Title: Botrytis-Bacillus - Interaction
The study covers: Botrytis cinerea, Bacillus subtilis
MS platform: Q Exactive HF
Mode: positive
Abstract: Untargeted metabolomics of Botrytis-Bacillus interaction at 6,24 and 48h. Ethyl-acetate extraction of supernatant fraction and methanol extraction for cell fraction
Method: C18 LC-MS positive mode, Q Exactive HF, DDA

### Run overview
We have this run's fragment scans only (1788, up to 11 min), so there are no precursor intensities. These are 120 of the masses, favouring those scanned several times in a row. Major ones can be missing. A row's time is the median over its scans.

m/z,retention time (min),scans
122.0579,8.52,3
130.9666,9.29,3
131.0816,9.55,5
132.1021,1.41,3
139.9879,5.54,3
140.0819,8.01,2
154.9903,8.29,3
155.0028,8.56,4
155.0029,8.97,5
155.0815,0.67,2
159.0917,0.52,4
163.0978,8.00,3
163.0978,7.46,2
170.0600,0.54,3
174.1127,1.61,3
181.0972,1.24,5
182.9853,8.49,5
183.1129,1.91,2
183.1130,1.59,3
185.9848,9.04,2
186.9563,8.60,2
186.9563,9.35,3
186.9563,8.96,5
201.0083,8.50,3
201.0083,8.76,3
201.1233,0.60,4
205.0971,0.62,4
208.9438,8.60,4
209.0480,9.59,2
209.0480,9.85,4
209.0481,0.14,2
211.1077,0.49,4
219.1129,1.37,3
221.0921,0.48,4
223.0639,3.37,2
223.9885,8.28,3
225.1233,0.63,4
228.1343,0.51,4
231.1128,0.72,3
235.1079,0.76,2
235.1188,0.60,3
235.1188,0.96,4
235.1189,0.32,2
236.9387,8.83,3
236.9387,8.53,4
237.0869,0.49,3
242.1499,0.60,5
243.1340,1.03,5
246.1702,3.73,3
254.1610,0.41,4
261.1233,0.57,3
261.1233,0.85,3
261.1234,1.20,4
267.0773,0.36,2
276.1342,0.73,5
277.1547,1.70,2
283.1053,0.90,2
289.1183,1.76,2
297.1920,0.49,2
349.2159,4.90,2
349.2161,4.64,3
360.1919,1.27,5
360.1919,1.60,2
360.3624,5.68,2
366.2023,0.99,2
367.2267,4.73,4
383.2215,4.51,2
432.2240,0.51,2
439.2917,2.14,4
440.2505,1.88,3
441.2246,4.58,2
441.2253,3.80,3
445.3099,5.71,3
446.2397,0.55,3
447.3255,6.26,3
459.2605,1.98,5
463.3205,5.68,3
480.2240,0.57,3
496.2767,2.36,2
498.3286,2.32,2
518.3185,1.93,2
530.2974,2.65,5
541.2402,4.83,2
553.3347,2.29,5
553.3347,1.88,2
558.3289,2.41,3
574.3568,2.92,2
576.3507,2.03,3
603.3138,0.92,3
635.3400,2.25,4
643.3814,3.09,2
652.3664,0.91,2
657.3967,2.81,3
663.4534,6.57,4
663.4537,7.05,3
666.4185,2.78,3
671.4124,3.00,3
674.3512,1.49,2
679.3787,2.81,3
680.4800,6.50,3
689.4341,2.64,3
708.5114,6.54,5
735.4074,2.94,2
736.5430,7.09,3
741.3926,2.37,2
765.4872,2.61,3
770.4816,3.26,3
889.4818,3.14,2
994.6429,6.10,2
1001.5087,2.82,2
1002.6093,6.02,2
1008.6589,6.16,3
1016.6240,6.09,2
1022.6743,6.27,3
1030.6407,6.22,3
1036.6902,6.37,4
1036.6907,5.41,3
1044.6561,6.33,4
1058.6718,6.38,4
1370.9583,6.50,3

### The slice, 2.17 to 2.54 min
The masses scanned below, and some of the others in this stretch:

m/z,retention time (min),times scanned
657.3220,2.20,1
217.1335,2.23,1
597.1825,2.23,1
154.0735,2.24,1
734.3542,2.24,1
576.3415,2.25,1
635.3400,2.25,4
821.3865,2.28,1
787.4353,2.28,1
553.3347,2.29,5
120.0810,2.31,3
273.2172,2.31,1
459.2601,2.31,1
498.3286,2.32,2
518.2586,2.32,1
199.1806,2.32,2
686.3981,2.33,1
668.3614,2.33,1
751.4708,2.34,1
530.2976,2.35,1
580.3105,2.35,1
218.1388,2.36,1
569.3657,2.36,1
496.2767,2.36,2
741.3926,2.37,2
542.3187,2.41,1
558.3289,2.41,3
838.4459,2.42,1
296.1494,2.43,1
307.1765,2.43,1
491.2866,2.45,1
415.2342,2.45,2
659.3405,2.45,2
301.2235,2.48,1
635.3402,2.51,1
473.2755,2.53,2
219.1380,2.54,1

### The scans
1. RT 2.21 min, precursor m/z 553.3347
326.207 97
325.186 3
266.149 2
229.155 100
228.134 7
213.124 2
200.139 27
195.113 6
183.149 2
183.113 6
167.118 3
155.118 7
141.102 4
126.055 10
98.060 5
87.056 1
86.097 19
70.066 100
[M+H]+ of C26H44N6O7; a weak lead is CCC(C)C(NC(=O)C(N)CC(N)=O)C(=O)N1CCCC1C(=O)N1CCCC1C(=O)NC(CC(C)C)C(=O)O or something close to it. Likely class: Polypeptides. A better scan would help confirm this.
Assigned peaks:
70.066 C4H8N+
86.097 C5H12N+
98.060 C5H8NO+
126.055 C6H8NO2+
141.102 C7H13N2O+
155.118 C8H15N2O+
183.113 C9H15N2O2+
195.113 C10H15N2O2+
200.139 C9H18N3O2+
228.134 C10H18N3O3+
229.155 C11H21N2O3+
326.207 C16H28N3O4+

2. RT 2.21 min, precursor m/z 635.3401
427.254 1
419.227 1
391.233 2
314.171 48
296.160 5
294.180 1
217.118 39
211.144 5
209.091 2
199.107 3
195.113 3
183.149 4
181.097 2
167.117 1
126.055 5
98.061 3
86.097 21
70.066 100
Tentative composition C30H47N6O9+.
Assigned peaks:
70.066 C4H8N+
86.097 C5H12N+
126.055 C6H8NO2+
183.149 C10H19N2O+
211.144 C11H19N2O2+
217.118 C9H17N2O4+
314.171 C14H24N3O5+

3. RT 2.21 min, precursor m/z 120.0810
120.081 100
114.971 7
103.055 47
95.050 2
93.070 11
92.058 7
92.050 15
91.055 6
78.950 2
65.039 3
Composition C8H10N+; not identified further.
Assigned peaks:
65.039 C5H5+
91.055 C7H7+
92.050 C6H6N+
93.070 C7H9+
103.055 C8H7+
120.081 C8H10N+ precursor

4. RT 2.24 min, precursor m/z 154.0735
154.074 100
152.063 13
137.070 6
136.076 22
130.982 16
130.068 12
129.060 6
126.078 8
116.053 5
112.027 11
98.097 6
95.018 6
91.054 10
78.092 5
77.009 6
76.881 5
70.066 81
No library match. No formula scored well. Mass differences fit C3H6 to 112.027.

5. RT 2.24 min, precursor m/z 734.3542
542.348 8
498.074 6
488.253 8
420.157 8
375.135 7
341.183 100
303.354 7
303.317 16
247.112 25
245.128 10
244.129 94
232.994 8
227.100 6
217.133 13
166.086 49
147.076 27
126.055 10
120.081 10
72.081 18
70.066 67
C34H52N7O9S+; most likely C34H51N7O9S as [M+H]+. No structure assigned.
Assigned peaks:
70.066 C4H8N+
72.081 C4H10N+
120.081 C8H10N+
126.055 C6H8NO2+
147.076 C5H11N2O3+
166.086 C9H12NO2+
232.994 C7H5O9+
244.129 C10H18N3O4+
341.183 C15H25N4O5+
420.157 C23H22N3O5+
488.253 C21H38N5O6S+

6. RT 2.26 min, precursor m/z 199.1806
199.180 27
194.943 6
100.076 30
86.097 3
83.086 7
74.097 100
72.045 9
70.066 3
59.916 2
C11H23N2O+; most likely C11H22N2O as [M+H]+. No structure assigned. Likely class: Organic carbonic acids and derivatives.
Candidates for C11H22N2O [M+H]+, with the chance of each:
3-cyclohexyl-1,1-diethylurea, CCN(CC)C(=O)NC1CCCCC1 20%
other 80%
Assigned peaks:
72.045 C3H6NO+
74.097 C4H12N+
83.086 C6H11+
100.076 C5H10NO+
199.180 C11H23N2O+ precursor

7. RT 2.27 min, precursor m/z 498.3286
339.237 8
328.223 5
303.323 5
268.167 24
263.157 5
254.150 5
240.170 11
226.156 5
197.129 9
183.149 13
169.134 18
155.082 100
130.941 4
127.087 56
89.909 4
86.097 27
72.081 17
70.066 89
C24H44N5O6+; most likely C24H43N5O6 as [M+H]+. No structure assigned. Likely class: Polypeptides.
Assigned peaks:
70.066 C4H8N+
72.081 C4H10N+
86.097 C5H12N+
127.087 C6H11N2O+
155.082 C7H11N2O2+
169.134 C9H17N2O+
183.149 C10H19N2O+
197.129 C10H17N2O2+
226.156 C11H20N3O2+
254.150 C12H20N3O3+
268.167 C13H22N3O3+
328.223 C16H30N3O4+

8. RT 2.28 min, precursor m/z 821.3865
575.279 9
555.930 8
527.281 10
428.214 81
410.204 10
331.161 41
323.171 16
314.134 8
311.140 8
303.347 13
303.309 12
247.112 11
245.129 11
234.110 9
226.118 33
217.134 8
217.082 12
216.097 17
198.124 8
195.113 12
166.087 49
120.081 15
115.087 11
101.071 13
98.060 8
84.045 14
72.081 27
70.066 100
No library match. No formula scored well. Small ions: 166.087 C9H12NO2+, 120.081 C8H10N+, 115.087 C5H11N2O+, 101.071 C4H9N2O+, 98.060 C5H8NO+, 84.045 C4H6NO+, 72.081 C4H10N+, 70.066 C4H8N+. Possible markers: 120.081 (phenylalanine immonium), 70.066 (proline immonium).

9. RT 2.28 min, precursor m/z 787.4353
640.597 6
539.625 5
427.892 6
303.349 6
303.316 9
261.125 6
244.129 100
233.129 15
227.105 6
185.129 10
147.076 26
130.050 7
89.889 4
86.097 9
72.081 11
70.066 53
Tentative composition C38H59N8O10+. A better scan would help confirm this.
Assigned peaks:
70.066 C4H8N+
72.081 C4H10N+
86.097 C5H12N+
130.050 C5H8NO3+
147.076 C5H11N2O3+
185.129 C9H17N2O2+
227.105 C11H11N6+
233.129 C13H17N2O2+
244.129 C10H18N3O4+
261.125 C14H17N2O3+

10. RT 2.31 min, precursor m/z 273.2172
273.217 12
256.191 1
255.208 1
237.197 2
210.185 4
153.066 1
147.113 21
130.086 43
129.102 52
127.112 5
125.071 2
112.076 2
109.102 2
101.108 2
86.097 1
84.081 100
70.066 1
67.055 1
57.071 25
Putatively Lys-C8:0 (C14H28N2O3, [M+H]+): C(CCN)CC(NC(=O)CCCCCCC)C(=O)O.
Assigned peaks:
57.071 C4H9+ (piece *CCCC)
67.055 C5H7+
84.081 C5H10N+
101.108 C5H13N2+
109.102 C8H13+
112.076 C6H10NO+
127.112 C8H15O+ (piece *C(=O)CCCCCCC)
129.102 C6H13N2O+
130.086 C6H12NO2+ (piece *C(CCCCN)C(=O)O)
147.113 C6H15N2O2+ (piece *NC(CCCCN)C(=O)O)
210.185 C13H24NO+
237.197 C14H25N2O+
255.208 C14H27N2O2+
256.191 C14H26NO3+
273.217 C14H29N2O3+ precursor

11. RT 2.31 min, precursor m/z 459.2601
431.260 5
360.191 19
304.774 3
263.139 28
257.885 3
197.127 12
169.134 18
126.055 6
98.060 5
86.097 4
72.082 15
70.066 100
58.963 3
C24H35N4O5+; most likely C24H34N4O5 as [M+H]+. No structure assigned.
Candidates for C24H34N4O5 [M+H]+, with the chance of each:
CC(C)C(N)C(=O)N1CCCC1C(=O)N1CCCC1C(=O)NC(Cc1ccccc1)C(=O)O (in silico) 22%
other 78%
Assigned peaks:
70.066 C4H8N+
72.082 C4H10N+
98.060 C5H8NO+
126.055 C6H8NO2+
169.134 C9H17N2O+
263.139 C14H19N2O3+

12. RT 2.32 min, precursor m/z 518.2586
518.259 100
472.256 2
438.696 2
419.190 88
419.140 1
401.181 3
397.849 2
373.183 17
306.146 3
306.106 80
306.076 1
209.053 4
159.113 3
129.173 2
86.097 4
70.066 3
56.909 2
C23H37N5NaO7+; most likely C23H37N5O7 as [M+Na]+. No structure assigned.
Candidates for C23H37N5O7 [M+Na]+, with the chance of each:
CCC(C)C(NC(=O)C1CCCN1C(=O)CNC(=O)C1CCC(=O)N1)C(=O)NC(C(=O)O)C(C)C (in silico) 15%
CC(C)CC(NC(=O)C1CCCN1C(=O)CNC(=O)C1CCC(=O)N1)C(=O)NC(C(=O)O)C(C)C (in silico) 7%
other 78%
Assigned peaks:
86.097 C5H12N+
419.190 C18H28N4NaO6+
518.259 C23H37N5NaO7+ precursor

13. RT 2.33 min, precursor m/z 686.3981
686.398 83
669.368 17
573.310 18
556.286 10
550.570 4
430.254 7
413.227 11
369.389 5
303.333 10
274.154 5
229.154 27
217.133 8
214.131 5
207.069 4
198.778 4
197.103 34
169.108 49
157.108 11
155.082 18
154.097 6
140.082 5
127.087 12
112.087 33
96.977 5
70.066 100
[M+H]+ of C33H51N9O7; a weak lead is CCC(C)C(NC(=O)C1CCCN1C(=O)C(Cc1ccccc1)NC(=O)C1CCCN1C(=O)CNC(=O)C(N)CCCNC(=N)N)C(=O)O or something close to it. Likely class: Polypeptides.
Assigned peaks:
70.066 C4H8N+
112.087 C5H10N3+
127.087 C6H11N2O+
140.082 C6H10N3O+
154.097 C7H12N3O+
155.082 C7H11N2O2+
157.108 C6H13N4O+
169.108 C7H13N4O+
197.103 C8H13N4O2+
214.131 C8H16N5O2+
229.154 C11H21N2O3+
413.227 C16H29N8O5+
686.398 C33H52N9O7+ precursor

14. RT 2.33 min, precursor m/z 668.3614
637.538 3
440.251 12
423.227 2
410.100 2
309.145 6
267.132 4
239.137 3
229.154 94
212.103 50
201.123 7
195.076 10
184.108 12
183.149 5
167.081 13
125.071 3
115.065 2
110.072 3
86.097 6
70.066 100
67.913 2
C30H50N7O10+; most likely C30H49N7O10 as [M+H]+. No structure assigned.
Assigned peaks:
70.066 C4H8N+
86.097 C5H12N+
167.081 C8H11N2O2+
183.149 C10H19N2O+
184.108 C8H14N3O2+
195.076 C9H11N2O3+
212.103 C9H14N3O3+
229.154 C11H21N2O3+
309.145 C15H21N2O5+

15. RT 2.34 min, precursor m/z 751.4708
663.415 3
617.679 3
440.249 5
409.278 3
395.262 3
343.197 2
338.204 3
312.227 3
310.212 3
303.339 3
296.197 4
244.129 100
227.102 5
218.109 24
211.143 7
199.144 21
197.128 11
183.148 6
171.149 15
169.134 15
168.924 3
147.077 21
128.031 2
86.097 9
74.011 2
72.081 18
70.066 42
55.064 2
C36H63N8O9+; most likely C36H62N8O9 as [M+H]+. No structure assigned. Likely class: Carboxylic acids and derivatives.
Assigned peaks:
70.066 C4H8N+
72.081 C4H10N+
86.097 C5H12N+
147.077 C5H11N2O3+
169.134 C9H17N2O+
171.149 C9H19N2O+
197.128 C10H17N2O2+
199.144 C10H19N2O2+
218.109 C17H14+•
244.129 C10H18N3O4+

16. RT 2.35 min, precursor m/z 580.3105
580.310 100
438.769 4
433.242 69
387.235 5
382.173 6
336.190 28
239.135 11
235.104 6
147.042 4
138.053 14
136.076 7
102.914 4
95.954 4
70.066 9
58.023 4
[M+Na]+ of C29H43N5O6; probably CC(C)C(N)C(=O)NC(C(=O)N1CCCC1C(=O)N1CCCC1C(=O)NC(Cc1ccccc1)C(=O)O)C(C)C or a near isomer. Likely class: Polypeptides.
Assigned peaks:
70.066 C4H8N+
136.076 C8H10NO+
138.053 C5H9NNaO2+
147.042 C7H8NaO2+
235.104 C7H15N4O5+
239.135 C7H19N4O5+
336.190 C15H27N3NaO4+
382.173 C16H24N5O6+
433.242 C20H34N4NaO5+
580.310 C29H43N5NaO6+ precursor

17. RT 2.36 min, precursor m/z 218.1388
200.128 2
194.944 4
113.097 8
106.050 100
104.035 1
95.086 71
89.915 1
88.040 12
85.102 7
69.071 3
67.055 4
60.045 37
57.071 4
Composition C10H20NO4+; not identified further.
Assigned peaks:
60.045 C2H6NO+
85.102 C6H13+
88.040 C3H6NO2+
95.086 C7H11+
106.050 C3H8NO3+
113.097 C7H13O+

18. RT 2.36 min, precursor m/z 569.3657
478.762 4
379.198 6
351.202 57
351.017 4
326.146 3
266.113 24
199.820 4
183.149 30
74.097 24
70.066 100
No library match. No formula scored well. Small ions: 74.097 C4H12N+, 70.066 C4H8N+. Possible markers: 70.066 (proline immonium).

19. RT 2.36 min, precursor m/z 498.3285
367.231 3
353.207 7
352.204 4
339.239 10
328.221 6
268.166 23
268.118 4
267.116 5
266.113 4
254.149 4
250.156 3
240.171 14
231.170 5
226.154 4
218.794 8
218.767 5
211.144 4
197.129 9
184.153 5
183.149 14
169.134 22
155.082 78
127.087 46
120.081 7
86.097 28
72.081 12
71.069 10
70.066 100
C24H44N5O6+; most likely C24H43N5O6 as [M+H]+. No structure assigned. Likely class: Polypeptides.
Assigned peaks:
70.066 C4H8N+
72.081 C4H10N+
86.097 C5H12N+
120.081 C8H10N+
127.087 C6H11N2O+
155.082 C7H11N2O2+
169.134 C9H17N2O+
183.149 C10H19N2O+
197.129 C10H17N2O2+
211.144 C11H19N2O2+
231.170 C11H23N2O3+
240.171 C12H22N3O2+
266.113 C12H16N3O4+
268.166 C13H22N3O3+
339.239 C17H31N4O3+
353.207 C18H29N2O5+

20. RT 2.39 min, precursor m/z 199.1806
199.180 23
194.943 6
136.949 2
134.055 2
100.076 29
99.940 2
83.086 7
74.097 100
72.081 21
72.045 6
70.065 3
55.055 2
C11H23N2O+; most likely C11H22N2O as [M+H]+. No structure assigned. Likely class: Organic carbonic acids and derivatives.
Candidates for C11H22N2O [M+H]+, with the chance of each:
3-cyclohexyl-1,1-diethylurea, CCN(CC)C(=O)NC1CCCCC1 41%
other 59%
Assigned peaks:
72.045 C3H6NO+
72.081 C4H10N+
74.097 C4H12N+
83.086 C6H11+
100.076 C5H10NO+
199.180 C11H23N2O+ precursor

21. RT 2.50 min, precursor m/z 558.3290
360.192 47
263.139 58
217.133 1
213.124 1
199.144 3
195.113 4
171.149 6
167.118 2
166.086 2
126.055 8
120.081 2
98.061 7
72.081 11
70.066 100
Appears at about the same time as scan 16, and together they fit one molecule, C29H43N5O6, as [M+Na]+ there and [M+H]+ here. [M+H]+ of C29H43N5O6; probably CC(C)C(N)C(=O)NC(C(=O)N1CCCC1C(=O)N1CCCC1C(=O)NC(Cc1ccccc1)C(=O)O)C(C)C or a near isomer.
Assigned peaks:
70.066 C4H8N+
72.081 C4H10N+
98.061 C5H8NO+
126.055 C6H8NO2+
171.149 C9H19N2O+
195.113 C10H15N2O2+
263.139 C14H19N2O3+
360.192 C19H26N3O4+

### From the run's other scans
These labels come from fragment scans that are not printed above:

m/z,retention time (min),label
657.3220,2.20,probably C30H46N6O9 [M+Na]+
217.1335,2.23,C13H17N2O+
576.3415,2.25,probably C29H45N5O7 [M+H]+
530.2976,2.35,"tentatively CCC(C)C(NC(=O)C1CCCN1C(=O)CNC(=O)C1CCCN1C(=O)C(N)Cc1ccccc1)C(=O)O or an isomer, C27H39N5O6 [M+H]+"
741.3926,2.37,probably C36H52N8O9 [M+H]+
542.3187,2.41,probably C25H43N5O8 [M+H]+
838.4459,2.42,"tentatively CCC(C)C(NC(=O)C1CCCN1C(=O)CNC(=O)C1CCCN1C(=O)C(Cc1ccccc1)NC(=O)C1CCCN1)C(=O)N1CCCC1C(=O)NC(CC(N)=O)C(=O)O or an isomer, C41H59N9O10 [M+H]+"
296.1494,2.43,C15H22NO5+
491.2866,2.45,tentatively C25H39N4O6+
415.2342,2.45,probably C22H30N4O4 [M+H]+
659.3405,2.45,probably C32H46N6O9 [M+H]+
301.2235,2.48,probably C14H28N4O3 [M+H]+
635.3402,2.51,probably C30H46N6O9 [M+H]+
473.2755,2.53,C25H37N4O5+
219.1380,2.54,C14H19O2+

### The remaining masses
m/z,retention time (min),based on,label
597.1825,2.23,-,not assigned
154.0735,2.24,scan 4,not assigned
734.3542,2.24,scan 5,probably C34H51N7O9S [M+H]+
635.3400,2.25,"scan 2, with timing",probably [M+H]+ of the molecule that gives 657.3220 (C30H46N6O9)
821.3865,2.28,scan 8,not assigned
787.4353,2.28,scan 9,tentatively C38H59N8O10+
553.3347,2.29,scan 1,"tentatively CCC(C)C(NC(=O)C(N)CC(N)=O)C(=O)N1CCCC1C(=O)N1CCCC1C(=O)NC(CC(C)C)C(=O)O or an isomer, C26H44N6O7 [M+H]+"
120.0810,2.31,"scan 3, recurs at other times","C8H10N+ (perhaps background, or a peak's tail)"
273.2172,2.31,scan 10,"putatively Lys-C8:0, C14H28N2O3 [M+H]+"
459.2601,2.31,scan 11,probably C24H34N4O5 [M+H]+
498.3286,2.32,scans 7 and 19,probably C24H43N5O6 [M+H]+
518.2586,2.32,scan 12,probably C23H37N5O7 [M+Na]+
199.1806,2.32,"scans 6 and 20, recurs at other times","probably C11H22N2O [M+H]+ (perhaps background, or a peak's tail)"
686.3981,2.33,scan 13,"tentatively CCC(C)C(NC(=O)C1CCCN1C(=O)C(Cc1ccccc1)NC(=O)C1CCCN1C(=O)CNC(=O)C(N)CCCNC(=N)N)C(=O)O or an isomer, C33H51N9O7 [M+H]+"
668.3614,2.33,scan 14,probably C30H49N7O10 [M+H]+
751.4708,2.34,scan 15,probably C36H62N8O9 [M+H]+
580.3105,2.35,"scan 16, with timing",probably [M+Na]+ of the molecule that gives 558.3289 (C29H43N5O6)
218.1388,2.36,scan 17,C10H20NO4+
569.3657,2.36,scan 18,not assigned
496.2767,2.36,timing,probably [M+H]+ of the molecule that gives 518.2586 (C23H37N5O7)
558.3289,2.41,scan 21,"likely CC(C)C(N)C(=O)NC(C(=O)N1CCCC1C(=O)N1CCCC1C(=O)NC(Cc1ccccc1)C(=O)O)C(C)C or an isomer, C29H43N5O6 [M+H]+"
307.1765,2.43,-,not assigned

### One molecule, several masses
- At 2.20 min, 2 masses probably come from one molecule, C30H46N6O9: 657.3220 [M+Na]+ and 635.3400 [M+H]+.
- At 2.32 min, 2 masses probably come from one molecule, C23H37N5O7: 518.2586 [M+Na]+ and 496.2767 [M+H]+.
- At 2.41 min, 2 masses probably come from one molecule, likely CC(C)C(N)C(=O)NC(C(=O)N1CCCC1C(=O)N1CCCC1C(=O)NC(Cc1ccccc1)C(=O)O)C(C)C or an isomer (C29H43N5O6): 558.3289 [M+H]+ and 580.3105 [M+Na]+.